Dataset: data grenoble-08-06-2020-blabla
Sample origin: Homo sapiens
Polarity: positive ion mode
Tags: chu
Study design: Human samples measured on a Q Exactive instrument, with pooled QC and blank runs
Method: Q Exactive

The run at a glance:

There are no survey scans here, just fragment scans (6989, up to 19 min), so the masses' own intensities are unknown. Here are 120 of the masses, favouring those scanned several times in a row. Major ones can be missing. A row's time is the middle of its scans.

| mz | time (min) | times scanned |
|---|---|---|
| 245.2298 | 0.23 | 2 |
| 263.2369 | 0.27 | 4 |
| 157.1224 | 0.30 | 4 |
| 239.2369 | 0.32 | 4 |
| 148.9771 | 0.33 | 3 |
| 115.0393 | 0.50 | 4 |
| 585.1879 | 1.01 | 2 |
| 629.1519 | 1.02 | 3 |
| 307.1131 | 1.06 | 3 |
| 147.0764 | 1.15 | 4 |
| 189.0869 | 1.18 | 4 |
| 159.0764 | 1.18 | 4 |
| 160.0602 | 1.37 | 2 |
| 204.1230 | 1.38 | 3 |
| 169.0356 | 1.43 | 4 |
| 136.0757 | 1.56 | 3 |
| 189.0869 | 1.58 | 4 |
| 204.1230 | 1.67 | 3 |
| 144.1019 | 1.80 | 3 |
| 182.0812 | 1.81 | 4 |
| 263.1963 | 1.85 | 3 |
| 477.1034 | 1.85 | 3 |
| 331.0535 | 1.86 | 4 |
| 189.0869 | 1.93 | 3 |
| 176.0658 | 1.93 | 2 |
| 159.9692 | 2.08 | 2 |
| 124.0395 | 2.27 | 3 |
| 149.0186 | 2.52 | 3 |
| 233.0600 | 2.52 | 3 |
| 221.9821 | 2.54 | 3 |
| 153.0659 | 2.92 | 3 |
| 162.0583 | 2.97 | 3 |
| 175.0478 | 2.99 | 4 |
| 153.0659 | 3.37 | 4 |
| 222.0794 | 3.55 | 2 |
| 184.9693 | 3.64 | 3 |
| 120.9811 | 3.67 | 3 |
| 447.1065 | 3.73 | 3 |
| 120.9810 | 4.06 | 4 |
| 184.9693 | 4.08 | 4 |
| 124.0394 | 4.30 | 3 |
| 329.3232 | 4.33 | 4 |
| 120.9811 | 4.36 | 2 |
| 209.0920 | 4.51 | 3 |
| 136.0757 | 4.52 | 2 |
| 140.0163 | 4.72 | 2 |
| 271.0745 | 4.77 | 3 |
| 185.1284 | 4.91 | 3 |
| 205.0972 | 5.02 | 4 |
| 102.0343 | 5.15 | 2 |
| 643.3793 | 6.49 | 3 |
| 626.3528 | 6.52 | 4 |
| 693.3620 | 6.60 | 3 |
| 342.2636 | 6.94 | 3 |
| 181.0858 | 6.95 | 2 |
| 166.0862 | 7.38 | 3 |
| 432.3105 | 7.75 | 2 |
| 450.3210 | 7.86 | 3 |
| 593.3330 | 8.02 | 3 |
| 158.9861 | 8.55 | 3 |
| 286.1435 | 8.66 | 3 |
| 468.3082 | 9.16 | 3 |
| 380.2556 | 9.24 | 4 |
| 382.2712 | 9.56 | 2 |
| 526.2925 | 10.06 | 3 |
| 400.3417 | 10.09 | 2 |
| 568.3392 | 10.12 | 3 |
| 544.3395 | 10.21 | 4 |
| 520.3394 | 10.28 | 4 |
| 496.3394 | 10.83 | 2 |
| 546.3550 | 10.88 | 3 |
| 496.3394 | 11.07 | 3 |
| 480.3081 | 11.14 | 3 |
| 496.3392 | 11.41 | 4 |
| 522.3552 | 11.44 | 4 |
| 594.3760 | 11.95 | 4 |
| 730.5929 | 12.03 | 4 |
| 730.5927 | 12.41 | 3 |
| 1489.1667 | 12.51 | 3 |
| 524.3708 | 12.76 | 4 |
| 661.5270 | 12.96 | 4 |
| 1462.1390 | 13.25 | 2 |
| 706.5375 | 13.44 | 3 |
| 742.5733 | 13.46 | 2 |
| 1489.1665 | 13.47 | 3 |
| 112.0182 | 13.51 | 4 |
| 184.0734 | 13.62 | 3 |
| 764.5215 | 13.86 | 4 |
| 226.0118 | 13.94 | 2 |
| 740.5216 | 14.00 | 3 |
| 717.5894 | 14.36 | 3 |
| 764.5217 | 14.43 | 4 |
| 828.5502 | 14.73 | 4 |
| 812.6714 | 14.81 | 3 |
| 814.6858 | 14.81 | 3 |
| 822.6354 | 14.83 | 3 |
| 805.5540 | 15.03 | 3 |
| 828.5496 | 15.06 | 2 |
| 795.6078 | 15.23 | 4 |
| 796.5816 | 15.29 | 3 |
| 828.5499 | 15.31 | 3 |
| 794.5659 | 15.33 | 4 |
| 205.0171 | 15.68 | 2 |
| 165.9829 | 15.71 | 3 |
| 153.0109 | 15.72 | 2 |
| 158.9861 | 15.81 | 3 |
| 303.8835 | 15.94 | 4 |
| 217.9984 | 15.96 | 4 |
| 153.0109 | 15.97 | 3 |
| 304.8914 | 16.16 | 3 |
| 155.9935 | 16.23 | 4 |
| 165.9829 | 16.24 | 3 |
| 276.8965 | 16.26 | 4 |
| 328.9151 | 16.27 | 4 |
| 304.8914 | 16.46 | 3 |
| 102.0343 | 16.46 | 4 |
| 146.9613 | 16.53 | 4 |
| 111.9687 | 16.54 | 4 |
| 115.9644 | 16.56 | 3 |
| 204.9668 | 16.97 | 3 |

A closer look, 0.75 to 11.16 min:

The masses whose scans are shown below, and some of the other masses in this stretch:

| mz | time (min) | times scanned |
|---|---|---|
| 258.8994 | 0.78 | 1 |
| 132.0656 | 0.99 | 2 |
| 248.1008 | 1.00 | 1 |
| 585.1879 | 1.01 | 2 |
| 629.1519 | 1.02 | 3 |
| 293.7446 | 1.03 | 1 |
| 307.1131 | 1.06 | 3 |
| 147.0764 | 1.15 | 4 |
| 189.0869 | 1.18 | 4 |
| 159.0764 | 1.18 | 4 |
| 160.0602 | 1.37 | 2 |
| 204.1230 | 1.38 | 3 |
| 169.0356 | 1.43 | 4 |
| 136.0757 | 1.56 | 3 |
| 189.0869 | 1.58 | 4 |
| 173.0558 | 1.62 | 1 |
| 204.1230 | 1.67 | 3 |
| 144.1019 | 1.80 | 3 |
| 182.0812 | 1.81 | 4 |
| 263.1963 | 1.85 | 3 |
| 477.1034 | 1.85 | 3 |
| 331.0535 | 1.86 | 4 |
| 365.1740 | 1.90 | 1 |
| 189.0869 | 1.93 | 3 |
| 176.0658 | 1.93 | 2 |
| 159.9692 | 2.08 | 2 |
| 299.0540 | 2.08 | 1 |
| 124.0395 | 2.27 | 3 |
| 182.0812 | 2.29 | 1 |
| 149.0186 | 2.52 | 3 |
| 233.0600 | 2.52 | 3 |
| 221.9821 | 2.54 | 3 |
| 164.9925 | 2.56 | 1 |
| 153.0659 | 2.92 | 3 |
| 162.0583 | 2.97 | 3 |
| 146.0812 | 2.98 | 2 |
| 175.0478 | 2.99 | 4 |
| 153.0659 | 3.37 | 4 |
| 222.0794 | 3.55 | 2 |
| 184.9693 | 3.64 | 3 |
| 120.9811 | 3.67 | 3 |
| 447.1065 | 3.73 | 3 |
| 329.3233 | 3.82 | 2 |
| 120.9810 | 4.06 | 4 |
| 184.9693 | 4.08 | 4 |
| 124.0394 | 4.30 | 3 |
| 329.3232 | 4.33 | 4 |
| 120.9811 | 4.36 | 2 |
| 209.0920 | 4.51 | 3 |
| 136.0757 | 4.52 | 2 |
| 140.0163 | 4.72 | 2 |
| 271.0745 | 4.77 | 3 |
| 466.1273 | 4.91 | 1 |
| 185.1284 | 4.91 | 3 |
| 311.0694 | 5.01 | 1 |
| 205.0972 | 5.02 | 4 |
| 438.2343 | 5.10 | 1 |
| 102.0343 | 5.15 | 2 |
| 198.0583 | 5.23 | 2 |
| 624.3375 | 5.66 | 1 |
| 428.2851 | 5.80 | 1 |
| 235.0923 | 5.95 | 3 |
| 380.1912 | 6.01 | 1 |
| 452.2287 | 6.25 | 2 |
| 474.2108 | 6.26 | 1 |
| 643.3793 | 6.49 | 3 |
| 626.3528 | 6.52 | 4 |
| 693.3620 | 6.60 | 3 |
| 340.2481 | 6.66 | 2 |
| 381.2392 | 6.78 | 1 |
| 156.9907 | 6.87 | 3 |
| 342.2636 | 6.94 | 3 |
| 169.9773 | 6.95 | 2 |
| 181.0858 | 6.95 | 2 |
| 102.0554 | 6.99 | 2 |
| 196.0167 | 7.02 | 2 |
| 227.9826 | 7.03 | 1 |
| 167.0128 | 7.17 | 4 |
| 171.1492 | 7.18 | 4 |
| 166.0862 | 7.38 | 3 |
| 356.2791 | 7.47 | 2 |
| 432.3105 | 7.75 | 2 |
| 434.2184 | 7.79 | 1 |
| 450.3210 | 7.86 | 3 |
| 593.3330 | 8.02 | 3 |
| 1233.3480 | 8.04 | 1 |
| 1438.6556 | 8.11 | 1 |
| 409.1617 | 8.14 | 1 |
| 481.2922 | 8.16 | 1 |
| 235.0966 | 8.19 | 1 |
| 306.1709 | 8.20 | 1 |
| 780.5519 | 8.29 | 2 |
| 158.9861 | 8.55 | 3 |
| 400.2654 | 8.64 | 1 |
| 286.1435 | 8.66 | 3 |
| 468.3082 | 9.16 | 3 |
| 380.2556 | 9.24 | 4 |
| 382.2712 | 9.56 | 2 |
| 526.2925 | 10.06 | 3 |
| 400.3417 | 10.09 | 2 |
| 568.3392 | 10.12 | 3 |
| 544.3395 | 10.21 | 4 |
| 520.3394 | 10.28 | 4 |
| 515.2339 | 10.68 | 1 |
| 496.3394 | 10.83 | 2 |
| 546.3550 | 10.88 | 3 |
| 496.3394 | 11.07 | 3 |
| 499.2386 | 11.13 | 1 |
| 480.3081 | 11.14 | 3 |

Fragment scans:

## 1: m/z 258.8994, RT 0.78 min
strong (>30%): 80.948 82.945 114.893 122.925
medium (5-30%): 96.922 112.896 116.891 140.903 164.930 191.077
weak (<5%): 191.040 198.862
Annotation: Likely inorganic or metal-containing ion.

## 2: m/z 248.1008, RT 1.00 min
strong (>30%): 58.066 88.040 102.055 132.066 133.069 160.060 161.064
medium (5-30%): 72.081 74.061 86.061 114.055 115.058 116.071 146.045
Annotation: By mass alone: 132.066 C5H10NO3+, 116.071 C5H10NO2+, 114.055 C5H8NO2+, 102.055 C4H8NO2+, 88.040 C3H6NO2+, 86.061 C4H8NO+, 74.061 C3H8NO+, 72.081 C4H10N+.

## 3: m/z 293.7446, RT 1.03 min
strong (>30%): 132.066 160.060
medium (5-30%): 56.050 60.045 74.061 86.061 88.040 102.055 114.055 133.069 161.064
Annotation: By mass alone: 88.040 C3H6NO2+, 86.061 C4H8NO+, 74.061 C3H8NO+.

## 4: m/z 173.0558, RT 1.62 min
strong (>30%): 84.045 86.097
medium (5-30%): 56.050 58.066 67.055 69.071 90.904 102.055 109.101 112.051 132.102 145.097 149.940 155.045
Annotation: C6H9N2O4+; most likely C6H8N2O4 as [M+H]+. No structure assigned. Much of the strong signal is not assigned to this ion.

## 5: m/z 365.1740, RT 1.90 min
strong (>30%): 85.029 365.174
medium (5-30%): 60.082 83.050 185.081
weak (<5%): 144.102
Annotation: C15H29N2O6S+; most likely C15H28N2O6S as [M+H]+. No structure assigned.
Structure candidates for C15H28N2O6S [M+H]+, most likely first: CC(SCC(N)C(=O)O)C(C)C(=O)OC(CC(=O)[O-])C[N+](C)(C)C (in silico), p=0.12; something else, p=0.88
Annotated peaks: 60.082: C3H10N+; 83.050: C5H7O+; 85.029: C4H5O2+; 144.102: C7H14NO2+; 185.081: C9H13O4+ (loss of C6H16N2O2S); 365.174: C15H29N2O6S+ precursor

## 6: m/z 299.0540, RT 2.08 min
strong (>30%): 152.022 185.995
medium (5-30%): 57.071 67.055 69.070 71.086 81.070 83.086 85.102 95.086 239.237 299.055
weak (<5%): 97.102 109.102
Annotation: Ranked ion formulas (unconfirmed): C8H15N2O8S+, score 0.56; C11H12ClN4O4+, score 0.19. Under C8H15N2O8S+: fragments: 109.102 C8H13+, 97.102 C7H13+, 95.086 C7H11+, 85.102 C6H13+, 83.086 C6H11+, 81.070 C6H9+, 71.086 C5H11+, 69.070 C5H9+, 67.055 C5H7+, 57.071 C4H9+.

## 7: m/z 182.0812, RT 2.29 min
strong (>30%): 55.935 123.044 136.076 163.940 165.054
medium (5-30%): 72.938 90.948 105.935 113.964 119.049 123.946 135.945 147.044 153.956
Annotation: [M+H]+ of C9H11NO3, probably Tyrosine, NC(Cc1ccc(O)cc1)C(=O)O.
Structure candidates for C9H11NO3 [M+H]+, most likely first: Tyrosine, NC(Cc1ccc(O)cc1)C(=O)O, p=0.75; something else, p=0.25
Annotated peaks: 119.049: C8H7O+ (loss of CH5NO2); 123.044: C7H7O2+ (loss of C2H5NO); 136.076: C8H10NO+ tyrosine immonium; 147.044: C9H7O2+ (loss of H2O + NH3); 165.054: C9H9O3+ (loss of NH3)

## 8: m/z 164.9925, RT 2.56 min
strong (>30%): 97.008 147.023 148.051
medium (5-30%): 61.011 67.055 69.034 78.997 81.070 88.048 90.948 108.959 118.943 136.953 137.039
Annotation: No annotation.

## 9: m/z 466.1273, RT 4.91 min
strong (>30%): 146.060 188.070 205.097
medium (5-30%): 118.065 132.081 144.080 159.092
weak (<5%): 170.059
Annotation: By mass alone: 159.092 C10H11N2+, 132.081 C9H10N+, 118.065 C8H8N+.

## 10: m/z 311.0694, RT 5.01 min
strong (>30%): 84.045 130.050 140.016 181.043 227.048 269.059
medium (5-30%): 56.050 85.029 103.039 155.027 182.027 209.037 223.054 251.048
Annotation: Ion formula probably C13H15N2O5S+. This ion alone may not settle the call.
Annotated peaks: 56.050: C3H6N+; 84.045: C4H6NO+; 85.029: C4H5O2+; 103.039: C4H7O3+; 130.050: C5H8NO3+ (loss of C8H7NO2S); 140.016: C6H6NOS+ (loss of C7H9NO4); 155.027: C6H7N2OS+ (loss of C7H8O4); 181.043: C8H9N2OS+ (loss of C5H6O4); 182.027: C8H8NO2S+ (loss of C5H7NO3); 223.054: C10H11N2O2S+ (loss of C3H4O3); 227.048: C9H11N2O3S+ (loss of C4H4O2)

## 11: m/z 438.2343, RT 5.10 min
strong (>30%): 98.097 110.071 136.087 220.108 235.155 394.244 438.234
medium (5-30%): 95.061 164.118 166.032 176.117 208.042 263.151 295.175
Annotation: By mass alone: 110.071 C5H8N3+, 98.097 C6H12N+, 95.061 C5H7N2+. Possible markers: 110.071 (histidine immonium).

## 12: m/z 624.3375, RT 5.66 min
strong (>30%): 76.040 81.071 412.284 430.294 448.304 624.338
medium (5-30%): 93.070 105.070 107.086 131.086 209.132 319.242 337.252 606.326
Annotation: [M+H-H2O]+ of C32H51NO12; a weak lead is CC(CCC(=O)NCC(=O)O)C1CCC2C3C(O)CC4CC(OC5OC(C(=O)O)C(O)C(O)C5O)CCC4(C)C3CC(O)C12C or something close to it. Class: Steroids and steroid derivatives.
Structure candidates for C32H51NO12 [M+H-H2O]+, most likely first: CC(CCC(=O)NCC(=O)O)C1CCC2C3C(O)CC4CC(OC5OC(C(=O)O)C(O)C(O)C5O)CCC4(C)C3CC(O)C12C, p=0.12; CC(CCC(=O)NCC(=O)O)C1CCC2C3C(O)CC4CC(O)CCC4(C)C3CC(OC3OC(C(=O)O)C(O)C(O)C3O)C12C (in silico), p=0.06; CC(CCC(=O)NCC(=O)O)C1CCC2C3CCC4CC(OC5OC(C(=O)O)C(O)C(O)C5O)CC(O)C4(C)C3CC(O)C12C, p=0.05; something else, p=0.77
Annotated peaks: 76.040: C2H6NO2+; 81.071: C6H9+; 93.070: C7H9+; 105.070: C8H9+; 107.086: C8H11+; 131.086: C10H11+; 209.132: C16H17+; 319.242: C24H31+; 412.284: C23H40O6+•; 624.338: C32H50NO11+ precursor

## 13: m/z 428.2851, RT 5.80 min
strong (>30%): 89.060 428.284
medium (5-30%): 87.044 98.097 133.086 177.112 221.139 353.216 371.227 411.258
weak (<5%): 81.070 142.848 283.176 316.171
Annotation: C19H42NO9+; most likely C19H38O9 as [M+NH4]+. No structure assigned.
Annotated peaks: 81.070: C6H9+; 87.044: C4H7O2+; 89.060: C4H9O2+; 133.086: C6H13O3+; 177.112: C8H17O4+; 221.139: C10H21O5+; 283.176: C12H27O7+ (loss of C7H15NO2); 428.284: C19H42NO9+ precursor

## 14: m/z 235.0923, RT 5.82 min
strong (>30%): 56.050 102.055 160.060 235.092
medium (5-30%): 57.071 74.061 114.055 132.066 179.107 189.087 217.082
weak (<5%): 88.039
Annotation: [M+H]+ of C8H14N2O6, probably Ethylenediaminetriacetic acid, O=C(O)CNCCN(CC(=O)O)CC(=O)O.
Structure candidates for C8H14N2O6 [M+H]+, most likely first: Ethylenediaminetriacetic acid, O=C(O)CNCCN(CC(=O)O)CC(=O)O, p=0.70; something else, p=0.30
Annotated peaks: 56.050: C3H6N+ (loss of C5H9NO6); 57.071: C4H9+ (loss of C4H6N2O6); 74.061: C3H8NO+ (loss of C5H7NO5); 88.039: C3H6NO2+ (loss of C5H9NO4); 102.055: C4H8NO2+ (piece *CCNCC(=O)O); 114.055: C5H8NO2+ (loss of C3H7NO4); 132.066: C5H10NO3+ (loss of C3H5NO3); 160.060: C6H10NO4+ (piece *CCN(CC(=O)O)CC(=O)O); 189.087: C7H13N2O4+ (loss of CH2O2); 235.092: C8H15N2O6+ precursor

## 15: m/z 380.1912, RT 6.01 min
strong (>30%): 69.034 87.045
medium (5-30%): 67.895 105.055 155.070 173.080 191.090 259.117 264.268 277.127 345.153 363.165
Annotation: [M+NH4]+ of C16H26O9, probably CC(O)CC(=O)OC(C)CC(=O)OC(C)CC(=O)OC(C)CC(=O)O. Class: Carboxylic acids and derivatives. This ion alone may not settle the call.
Annotated peaks: 69.034: C4H5O+; 87.045: C4H7O2+; 105.055: C4H9O3+; 173.080: C8H13O4+

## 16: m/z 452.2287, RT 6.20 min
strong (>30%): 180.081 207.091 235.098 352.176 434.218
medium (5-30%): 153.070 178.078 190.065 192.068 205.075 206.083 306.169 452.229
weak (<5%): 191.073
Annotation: [M+H]+ of C24H29N5O4, probably Valeryl-4-hydroxyvalsartan, CC(O)CCC(=O)N(Cc1ccc(-c2ccccc2-c2nn[nH]n2)cc1)C(C(=O)O)C(C)C. Class: Carboxylic acids and derivatives.
Structure candidates for C24H29N5O4 [M+H]+, most likely first: Valeryl-4-hydroxyvalsartan, CC(O)CCC(=O)N(Cc1ccc(-c2ccccc2-c2nn[nH]n2)cc1)C(C(=O)O)C(C)C, p=0.89; something else, p=0.11
Annotated peaks: 153.070: C12H9+; 178.078: C14H10+•; 180.081: C13H10N+; 190.065: C14H8N+; 207.091: C14H11N2+; 452.229: C24H30N5O4+ precursor

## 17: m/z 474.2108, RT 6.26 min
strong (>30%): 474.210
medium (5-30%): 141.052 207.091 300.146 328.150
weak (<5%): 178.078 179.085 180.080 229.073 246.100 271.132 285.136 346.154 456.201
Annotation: Appears at about the same time as scan 16, and the two masses fit one molecule, C24H29N5O4, as [M+H]+ there and [M+Na]+ here. [M+Na]+ of C24H29N5O4, probably Valeryl-4-hydroxyvalsartan, CC(O)CCC(=O)N(Cc1ccc(-c2ccccc2-c2nn[nH]n2)cc1)C(C(=O)O)C(C)C.
Structure candidates for C24H29N5O4 [M+Na]+, most likely first: Valeryl-4-hydroxyvalsartan, CC(O)CCC(=O)N(Cc1ccc(-c2ccccc2-c2nn[nH]n2)cc1)C(C(=O)O)C(C)C, p=0.71; something else, p=0.29
Annotated peaks: 141.052: C5H10NaO3+; 178.078: C14H10+•; 179.085: C14H11+; 207.091: C14H11N2+; 246.100: C11H12N5O2+; 271.132: C15H17N3O2+•; 300.146: C15H18N5O2+ (loss of C9H11NaO2); 346.154: C19H21N3NaO2+ (loss of C5H8N2O2); 456.201: C24H27N5NaO3+ (loss of H2O); 474.210: C24H29N5NaO4+ precursor

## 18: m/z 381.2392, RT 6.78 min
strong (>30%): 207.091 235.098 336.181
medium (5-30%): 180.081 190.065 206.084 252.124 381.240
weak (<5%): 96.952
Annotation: Composition C23H34NaO3+; not identified further. This ion alone may not settle the call. Much of the strong signal is not assigned to this ion.

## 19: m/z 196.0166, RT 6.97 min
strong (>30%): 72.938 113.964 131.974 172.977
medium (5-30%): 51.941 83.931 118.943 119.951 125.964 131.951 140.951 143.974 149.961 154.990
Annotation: Likely inorganic or metal-containing ion.

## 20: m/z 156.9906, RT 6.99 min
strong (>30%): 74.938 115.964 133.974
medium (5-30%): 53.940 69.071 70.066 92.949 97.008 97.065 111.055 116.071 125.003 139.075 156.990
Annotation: Likely inorganic or metal-containing ion.

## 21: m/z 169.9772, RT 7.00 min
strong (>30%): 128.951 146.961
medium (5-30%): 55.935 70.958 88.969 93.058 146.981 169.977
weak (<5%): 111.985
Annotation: Likely inorganic or metal-containing ion.

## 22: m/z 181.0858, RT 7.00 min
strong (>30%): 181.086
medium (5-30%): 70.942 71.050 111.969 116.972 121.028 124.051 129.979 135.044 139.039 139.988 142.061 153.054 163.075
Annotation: Composition C10H13O3+; not identified further.
Structure candidates for C10H12O3 [M+H]+, most likely first: 1-(2,4-Dihydroxyphenyl)-1-butanone, CCCC(=O)c1ccc(O)cc1O, p=0.11; something else, p=0.89
Annotated peaks: 71.050: C4H7O+ (loss of C6H6O2); 121.028: C7H5O2+ (loss of C3H8O); 135.044: C8H7O2+ (loss of C2H6O); 139.039: C7H7O3+ (loss of C3H6); 153.054: C8H9O3+ (loss of C2H4); 163.075: C10H11O2+ (loss of H2O); 181.086: C10H13O3+ precursor

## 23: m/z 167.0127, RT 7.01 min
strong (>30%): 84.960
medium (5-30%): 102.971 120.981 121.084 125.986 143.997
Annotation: Likely inorganic or metal-containing ion.

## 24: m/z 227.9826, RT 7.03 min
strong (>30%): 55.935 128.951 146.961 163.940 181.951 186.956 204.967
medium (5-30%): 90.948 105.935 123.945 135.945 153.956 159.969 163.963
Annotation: Likely inorganic or metal-containing ion.

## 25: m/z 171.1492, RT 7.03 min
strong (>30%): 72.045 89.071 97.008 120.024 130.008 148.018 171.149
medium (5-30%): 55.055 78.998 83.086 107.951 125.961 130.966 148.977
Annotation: C9H19N2O+; most likely C9H18N2O as [M+H]+. No structure assigned. Much of the strong signal is not assigned to this ion.

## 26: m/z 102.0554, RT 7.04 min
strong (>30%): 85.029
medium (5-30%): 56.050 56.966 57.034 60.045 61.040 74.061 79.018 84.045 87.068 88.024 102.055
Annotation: C4H8NO2+; most likely C4H7NO2 as [M+H]+. No structure assigned.
Structure candidates for C4H7NO2 [M+H]+, most likely first: Acetoacetamide, CC(=O)CC(N)=O, p=0.27; something else, p=0.73
Annotated peaks: 56.050: C3H6N+ (loss of CH2O2); 57.034: C3H5O+ (loss of CH3NO); 60.045: C2H6NO+ (loss of C2H2O); 74.061: C3H8NO+ (loss of CO); 84.045: C4H6NO+ (loss of H2O); 85.029: C4H5O2+ (loss of NH3); 102.055: C4H8NO2+ precursor

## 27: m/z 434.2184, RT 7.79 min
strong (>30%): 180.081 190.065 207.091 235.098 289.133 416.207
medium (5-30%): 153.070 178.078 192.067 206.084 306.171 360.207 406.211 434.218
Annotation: Composition C24H28N5O3+; not identified further.
Annotated peaks: 153.070: C12H9+; 178.078: C14H10+•; 180.081: C13H10N+; 190.065: C14H8N+; 206.084: C14H10N2+•; 207.091: C14H11N2+; 235.098: C14H11N4+ (loss of C10H17NO3); 289.133: C17H15N5+•; 434.218: C24H28N5O3+ precursor

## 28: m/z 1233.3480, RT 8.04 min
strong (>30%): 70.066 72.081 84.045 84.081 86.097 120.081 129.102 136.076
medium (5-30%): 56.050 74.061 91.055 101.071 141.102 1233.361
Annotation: By mass alone: 136.076 C8H10NO+, 129.102 C6H13N2O+, 120.081 C8H10N+, 101.071 C4H9N2O+, 91.055 C7H7+, 86.097 C5H12N+, 84.081 C5H10N+, 84.045 C4H6NO+, 74.061 C3H8NO+, 72.081 C4H10N+, 70.066 C4H8N+. Possible markers: 136.076 (tyrosine immonium), 120.081 (phenylalanine immonium), 91.055 (benzyl or tropylium).

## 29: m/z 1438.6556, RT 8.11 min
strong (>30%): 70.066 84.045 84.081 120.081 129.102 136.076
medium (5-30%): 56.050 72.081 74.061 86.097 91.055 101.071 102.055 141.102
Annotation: By mass alone: 136.076 C8H10NO+, 129.102 C6H13N2O+, 120.081 C8H10N+, 102.055 C4H8NO2+, 101.071 C4H9N2O+, 91.055 C7H7+, 86.097 C5H12N+, 84.081 C5H10N+, 84.045 C4H6NO+, 74.061 C3H8NO+, 72.081 C4H10N+, 70.066 C4H8N+. Possible markers: 136.076 (tyrosine immonium), 120.081 (phenylalanine immonium), 86.097 (leucine or isoleucine immonium).

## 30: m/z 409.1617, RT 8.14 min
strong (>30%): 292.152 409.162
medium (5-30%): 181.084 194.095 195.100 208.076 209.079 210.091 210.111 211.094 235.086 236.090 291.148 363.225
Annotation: Composition C22H26NaO6+; not identified further. This ion alone may not settle the call.

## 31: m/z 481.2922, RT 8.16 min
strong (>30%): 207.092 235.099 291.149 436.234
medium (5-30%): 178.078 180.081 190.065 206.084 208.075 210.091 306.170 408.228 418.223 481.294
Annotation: C26H37N6O3+; most likely C26H33N5O3 as [M+NH4]+. No structure assigned.
Structure candidates for C26H33N5O3 [M+NH4]+, most likely first: CCCCC(=O)N(Cc1ccc(-c2ccccc2-c2nn[nH]n2)cc1)C(C(=O)OCC)C(C)C, p=0.48; CCCCC(=O)N(Cc1ccc(-c2ccccc2-c2nn[nH]n2)cc1)C(CCC)C(=O)OCC, p=0.03; something else, p=0.49
Annotated peaks: 180.081: C13H10N+; 190.065: C14H8N+; 206.084: C14H10N2+•; 207.092: C14H11N2+; 235.099: C14H11N4+; 291.149: C17H17N5+•; 306.170: C15H22N4O3+•; 408.228: C22H28N6O2+•; 481.294: C26H37N6O3+ precursor

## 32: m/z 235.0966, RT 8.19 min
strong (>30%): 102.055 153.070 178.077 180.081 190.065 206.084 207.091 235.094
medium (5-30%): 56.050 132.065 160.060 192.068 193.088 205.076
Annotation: C14H11N4+; most likely C14H10N4 as [M+H]+. No structure assigned.

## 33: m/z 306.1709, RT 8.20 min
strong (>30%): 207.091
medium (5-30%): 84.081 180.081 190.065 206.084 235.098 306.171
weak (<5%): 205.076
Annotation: C18H20N5+; most likely C18H19N5 as [M+H]+. No structure assigned. Class: Benzene and substituted derivatives.
Annotated peaks: 84.081: C5H10N+; 180.081: C13H10N+ (loss of C5H10N4); 190.065: C14H8N+ (loss of C4H12N4); 205.076: C14H9N2+ (loss of C4H11N3); 206.084: C14H10N2+•; 207.091: C14H11N2+ (loss of C4H9N3); 306.171: C18H20N5+ precursor

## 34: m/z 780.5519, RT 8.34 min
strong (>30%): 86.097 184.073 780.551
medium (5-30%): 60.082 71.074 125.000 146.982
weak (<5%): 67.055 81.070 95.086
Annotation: Ion formula probably C42H80NNaO8P+. Class: Glycerophospholipids. This ion alone may not settle the call.
Annotated peaks: 60.082: C3H10N+; 67.055: C5H7+; 81.070: C6H9+; 86.097: C5H12N+; 95.086: C7H11+; 146.982: C2H5NaO4P+; 780.551: C42H80NNaO8P+ precursor

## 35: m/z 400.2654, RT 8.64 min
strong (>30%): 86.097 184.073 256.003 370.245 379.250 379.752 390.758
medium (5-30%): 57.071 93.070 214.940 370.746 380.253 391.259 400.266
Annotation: By mass alone: 93.070 C7H9+, 86.097 C5H12N+.

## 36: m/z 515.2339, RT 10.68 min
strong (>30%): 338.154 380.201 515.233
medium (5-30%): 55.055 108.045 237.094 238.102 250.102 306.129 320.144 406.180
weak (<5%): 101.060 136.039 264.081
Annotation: C31H32FN2O4+; most likely C31H31FN2O4 as [M+H]+. No structure assigned.
Structure candidates for C31H31FN2O4 [M+H]+, most likely first: CC(C)c1c(C(=O)Nc2ccc(O)cc2)c(-c2ccccc2)c(-c2ccc(F)cc2)n1CCCCC(=O)O (in silico), p=0.16; something else, p=0.84
Annotated peaks: 55.055: C4H7+; 101.060: C5H9O2+; 108.045: C6H6NO+; 136.039: C7H6NO2+; 306.129: C23H16N+; 320.144: C24H18N+ (loss of C7H14FNO4); 338.154: C24H20NO+ (loss of C7H12FNO3); 380.201: C27H26NO+ (loss of C4H6FNO3); 406.180: C28H24NO2+ (loss of C3H8FNO2); 515.233: C31H32FN2O4+ precursor

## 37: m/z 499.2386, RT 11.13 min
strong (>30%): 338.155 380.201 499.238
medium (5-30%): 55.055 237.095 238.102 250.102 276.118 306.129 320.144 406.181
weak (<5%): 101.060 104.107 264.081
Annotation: [M+H]+ of C31H31FN2O3, probably CC(C)c1c(C(=O)Nc2ccccc2)c(-c2ccccc2)c(-c2ccc(F)cc2)n1CCCCC(=O)O. Class: Pyrroles.
Structure candidates for C31H31FN2O3 [M+H]+, most likely first: CC(C)c1c(C(=O)Nc2ccccc2)c(-c2ccccc2)c(-c2ccc(F)cc2)n1CCCCC(=O)O, p=0.75; something else, p=0.25
Annotated peaks: 55.055: C4H7+; 101.060: C5H9O2+ (piece *CCCCC(=O)O); 104.107: C5H14NO+; 237.095: C16H12FN+•; 320.144: C24H18N+ (loss of C7H14FNO3); 338.155: C24H20NO+ (loss of C7H12FNO2); 380.201: C27H26NO+ (loss of C4H6FNO2); 406.181: C28H24NO2+ (loss of C3H8FNO); 499.238: C31H32FN2O3+ precursor

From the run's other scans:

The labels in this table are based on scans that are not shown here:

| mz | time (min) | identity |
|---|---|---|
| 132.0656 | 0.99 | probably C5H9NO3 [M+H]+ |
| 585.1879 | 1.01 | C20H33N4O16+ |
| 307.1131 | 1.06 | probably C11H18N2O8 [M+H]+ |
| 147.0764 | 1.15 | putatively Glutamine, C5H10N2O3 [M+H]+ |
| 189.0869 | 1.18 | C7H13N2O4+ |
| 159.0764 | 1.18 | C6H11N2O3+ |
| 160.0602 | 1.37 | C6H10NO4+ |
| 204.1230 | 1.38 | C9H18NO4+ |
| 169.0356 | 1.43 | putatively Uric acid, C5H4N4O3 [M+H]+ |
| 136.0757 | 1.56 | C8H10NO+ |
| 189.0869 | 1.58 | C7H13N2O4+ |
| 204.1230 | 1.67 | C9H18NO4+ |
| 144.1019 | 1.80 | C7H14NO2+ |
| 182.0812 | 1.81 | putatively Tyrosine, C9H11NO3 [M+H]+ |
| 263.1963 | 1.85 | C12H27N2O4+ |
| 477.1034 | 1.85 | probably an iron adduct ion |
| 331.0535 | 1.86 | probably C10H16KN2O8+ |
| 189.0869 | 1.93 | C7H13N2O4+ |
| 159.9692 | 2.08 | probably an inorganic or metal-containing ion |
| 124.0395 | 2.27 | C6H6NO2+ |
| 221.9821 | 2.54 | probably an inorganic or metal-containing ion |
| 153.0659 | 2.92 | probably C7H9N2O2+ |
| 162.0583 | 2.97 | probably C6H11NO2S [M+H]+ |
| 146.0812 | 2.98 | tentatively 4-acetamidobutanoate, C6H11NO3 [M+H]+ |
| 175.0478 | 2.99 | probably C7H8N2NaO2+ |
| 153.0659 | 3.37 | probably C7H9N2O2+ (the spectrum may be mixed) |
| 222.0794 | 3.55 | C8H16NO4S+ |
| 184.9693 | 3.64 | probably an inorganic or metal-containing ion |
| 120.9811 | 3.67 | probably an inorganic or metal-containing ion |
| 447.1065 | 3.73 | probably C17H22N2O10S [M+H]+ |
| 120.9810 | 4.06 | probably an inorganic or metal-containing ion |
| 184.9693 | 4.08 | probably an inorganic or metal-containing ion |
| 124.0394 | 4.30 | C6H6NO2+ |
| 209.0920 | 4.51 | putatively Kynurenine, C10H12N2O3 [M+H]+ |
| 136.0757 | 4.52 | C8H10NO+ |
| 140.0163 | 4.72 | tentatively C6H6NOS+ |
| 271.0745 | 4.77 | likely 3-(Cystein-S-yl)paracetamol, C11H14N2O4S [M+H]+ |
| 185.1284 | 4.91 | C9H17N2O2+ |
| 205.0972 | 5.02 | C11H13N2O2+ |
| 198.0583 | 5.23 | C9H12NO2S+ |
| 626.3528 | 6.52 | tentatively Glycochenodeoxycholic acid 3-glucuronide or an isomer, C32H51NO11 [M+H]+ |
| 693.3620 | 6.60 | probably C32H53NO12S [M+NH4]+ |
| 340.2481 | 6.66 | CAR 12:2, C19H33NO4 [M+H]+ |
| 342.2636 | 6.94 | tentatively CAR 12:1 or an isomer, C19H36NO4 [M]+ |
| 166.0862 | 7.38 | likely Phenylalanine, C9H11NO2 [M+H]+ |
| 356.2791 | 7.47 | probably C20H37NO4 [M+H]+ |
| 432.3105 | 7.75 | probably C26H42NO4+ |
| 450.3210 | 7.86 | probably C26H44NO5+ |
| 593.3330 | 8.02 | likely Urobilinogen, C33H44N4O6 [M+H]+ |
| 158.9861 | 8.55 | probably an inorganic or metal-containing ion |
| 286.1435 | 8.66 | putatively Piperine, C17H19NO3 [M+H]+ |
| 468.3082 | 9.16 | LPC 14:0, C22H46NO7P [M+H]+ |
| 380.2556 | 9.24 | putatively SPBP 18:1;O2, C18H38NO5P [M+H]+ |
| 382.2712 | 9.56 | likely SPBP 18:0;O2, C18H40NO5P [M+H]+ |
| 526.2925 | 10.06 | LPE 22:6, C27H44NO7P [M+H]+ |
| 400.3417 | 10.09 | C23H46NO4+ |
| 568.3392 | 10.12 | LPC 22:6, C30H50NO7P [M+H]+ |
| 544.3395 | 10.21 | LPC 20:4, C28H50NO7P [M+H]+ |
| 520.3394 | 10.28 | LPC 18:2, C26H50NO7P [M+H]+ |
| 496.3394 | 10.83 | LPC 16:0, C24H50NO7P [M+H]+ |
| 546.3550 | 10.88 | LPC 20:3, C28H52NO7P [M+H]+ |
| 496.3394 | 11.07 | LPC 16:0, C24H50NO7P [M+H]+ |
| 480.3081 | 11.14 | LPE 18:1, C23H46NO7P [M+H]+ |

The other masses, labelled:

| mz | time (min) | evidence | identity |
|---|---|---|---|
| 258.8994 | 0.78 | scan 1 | probably an inorganic or metal-containing ion |
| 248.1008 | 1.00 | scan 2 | not assigned |
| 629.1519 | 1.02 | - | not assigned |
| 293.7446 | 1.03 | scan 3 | not assigned |
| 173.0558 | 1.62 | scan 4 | probably C6H8N2O4 [M+H]+ (the spectrum may be mixed) |
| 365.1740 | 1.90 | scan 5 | probably C15H28N2O6S [M+H]+ |
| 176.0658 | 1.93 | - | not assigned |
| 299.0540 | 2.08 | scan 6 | not assigned |
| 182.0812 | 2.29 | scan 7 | likely Tyrosine, C9H11NO3 [M+H]+ |
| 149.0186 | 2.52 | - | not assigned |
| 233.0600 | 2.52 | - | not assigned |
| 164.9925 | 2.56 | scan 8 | not assigned |
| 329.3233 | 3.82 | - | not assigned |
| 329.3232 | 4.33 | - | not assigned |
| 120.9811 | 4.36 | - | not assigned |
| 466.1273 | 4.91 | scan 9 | not assigned |
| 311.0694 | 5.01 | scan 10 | tentatively C13H15N2O5S+ |
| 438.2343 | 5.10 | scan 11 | not assigned |
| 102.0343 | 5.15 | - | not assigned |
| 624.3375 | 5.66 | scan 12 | tentatively CC(CCC(=O)NCC(=O)O)C1CCC2C3C(O)CC4CC(OC5OC(C(=O)O)C(O)C(O)C5O)CCC4(C)C3CC(O)C12C or an isomer, C32H51NO12 [M+H-H2O]+ |
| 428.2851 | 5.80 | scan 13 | probably C19H38O9 [M+NH4]+ |
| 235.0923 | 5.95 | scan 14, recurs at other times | likely Ethylenediaminetriacetic acid, C8H14N2O6 [M+H]+ (perhaps background, or a peak's tail) |
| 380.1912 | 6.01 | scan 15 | likely CC(O)CC(=O)OC(C)CC(=O)OC(C)CC(=O)OC(C)CC(=O)O, C16H26O9 [M+NH4]+ |
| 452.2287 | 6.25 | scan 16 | likely Valeryl-4-hydroxyvalsartan, C24H29N5O4 [M+H]+ |
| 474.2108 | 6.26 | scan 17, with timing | probably [M+Na]+ of the molecule that gives 452.2287 (likely Valeryl-4-hydroxyvalsartan) |
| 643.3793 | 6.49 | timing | probably [M+NH4]+ of the molecule that gives 626.3528 (tentatively Glycochenodeoxycholic acid 3-glucuronide or an isomer) |
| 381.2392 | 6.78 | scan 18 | probably C23H34NaO3+ (the spectrum may be mixed) |
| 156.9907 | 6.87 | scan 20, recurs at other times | probably an inorganic or metal-containing ion (perhaps background, or a peak's tail) |
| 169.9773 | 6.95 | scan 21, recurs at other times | probably an inorganic or metal-containing ion (perhaps background, or a peak's tail) |
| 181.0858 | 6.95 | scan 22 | C10H13O3+ |
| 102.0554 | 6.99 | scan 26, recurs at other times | probably C4H7NO2 [M+H]+ (perhaps background, or a peak's tail) |
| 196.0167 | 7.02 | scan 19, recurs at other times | probably an inorganic or metal-containing ion (perhaps background, or a peak's tail) |
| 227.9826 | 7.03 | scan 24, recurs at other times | probably an inorganic or metal-containing ion (perhaps background, or a peak's tail) |
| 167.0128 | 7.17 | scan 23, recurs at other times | probably an inorganic or metal-containing ion (perhaps background, or a peak's tail) |
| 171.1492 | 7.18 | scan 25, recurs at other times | probably C9H18N2O [M+H]+ (the spectrum may be mixed) (perhaps background, or a peak's tail) |
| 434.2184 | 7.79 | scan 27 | C24H28N5O3+ |
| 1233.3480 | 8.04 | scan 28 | not assigned |
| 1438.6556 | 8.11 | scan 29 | not assigned |
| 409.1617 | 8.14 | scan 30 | probably C22H26NaO6+ |
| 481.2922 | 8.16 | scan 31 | probably C26H33N5O3 [M+NH4]+ |
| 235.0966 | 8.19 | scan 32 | probably C14H10N4 [M+H]+ |
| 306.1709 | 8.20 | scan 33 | probably C18H19N5 [M+H]+ |
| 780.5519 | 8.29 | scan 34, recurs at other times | tentatively C42H80NNaO8P+ (perhaps background, or a peak's tail) |
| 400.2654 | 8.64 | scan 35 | not assigned |
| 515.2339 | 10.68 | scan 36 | probably C31H31FN2O4 [M+H]+ |
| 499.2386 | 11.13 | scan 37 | likely CC(C)c1c(C(=O)Nc2ccccc2)c(-c2ccccc2)c(-c2ccc(F)cc2)n1CCCCC(=O)O, C31H31FN2O3 [M+H]+ |

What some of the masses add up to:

- At 6.25 min, 2 masses probably come from one molecule, likely Valeryl-4-hydroxyvalsartan (C24H29N5O4): 452.2287 [M+H]+ and 474.2108 [M+Na]+.
- At 6.52 min, 2 masses probably come from one molecule, tentatively Glycochenodeoxycholic acid 3-glucuronide or an isomer (C32H51NO11): 626.3528 [M+H]+ and 643.3793 [M+NH4]+.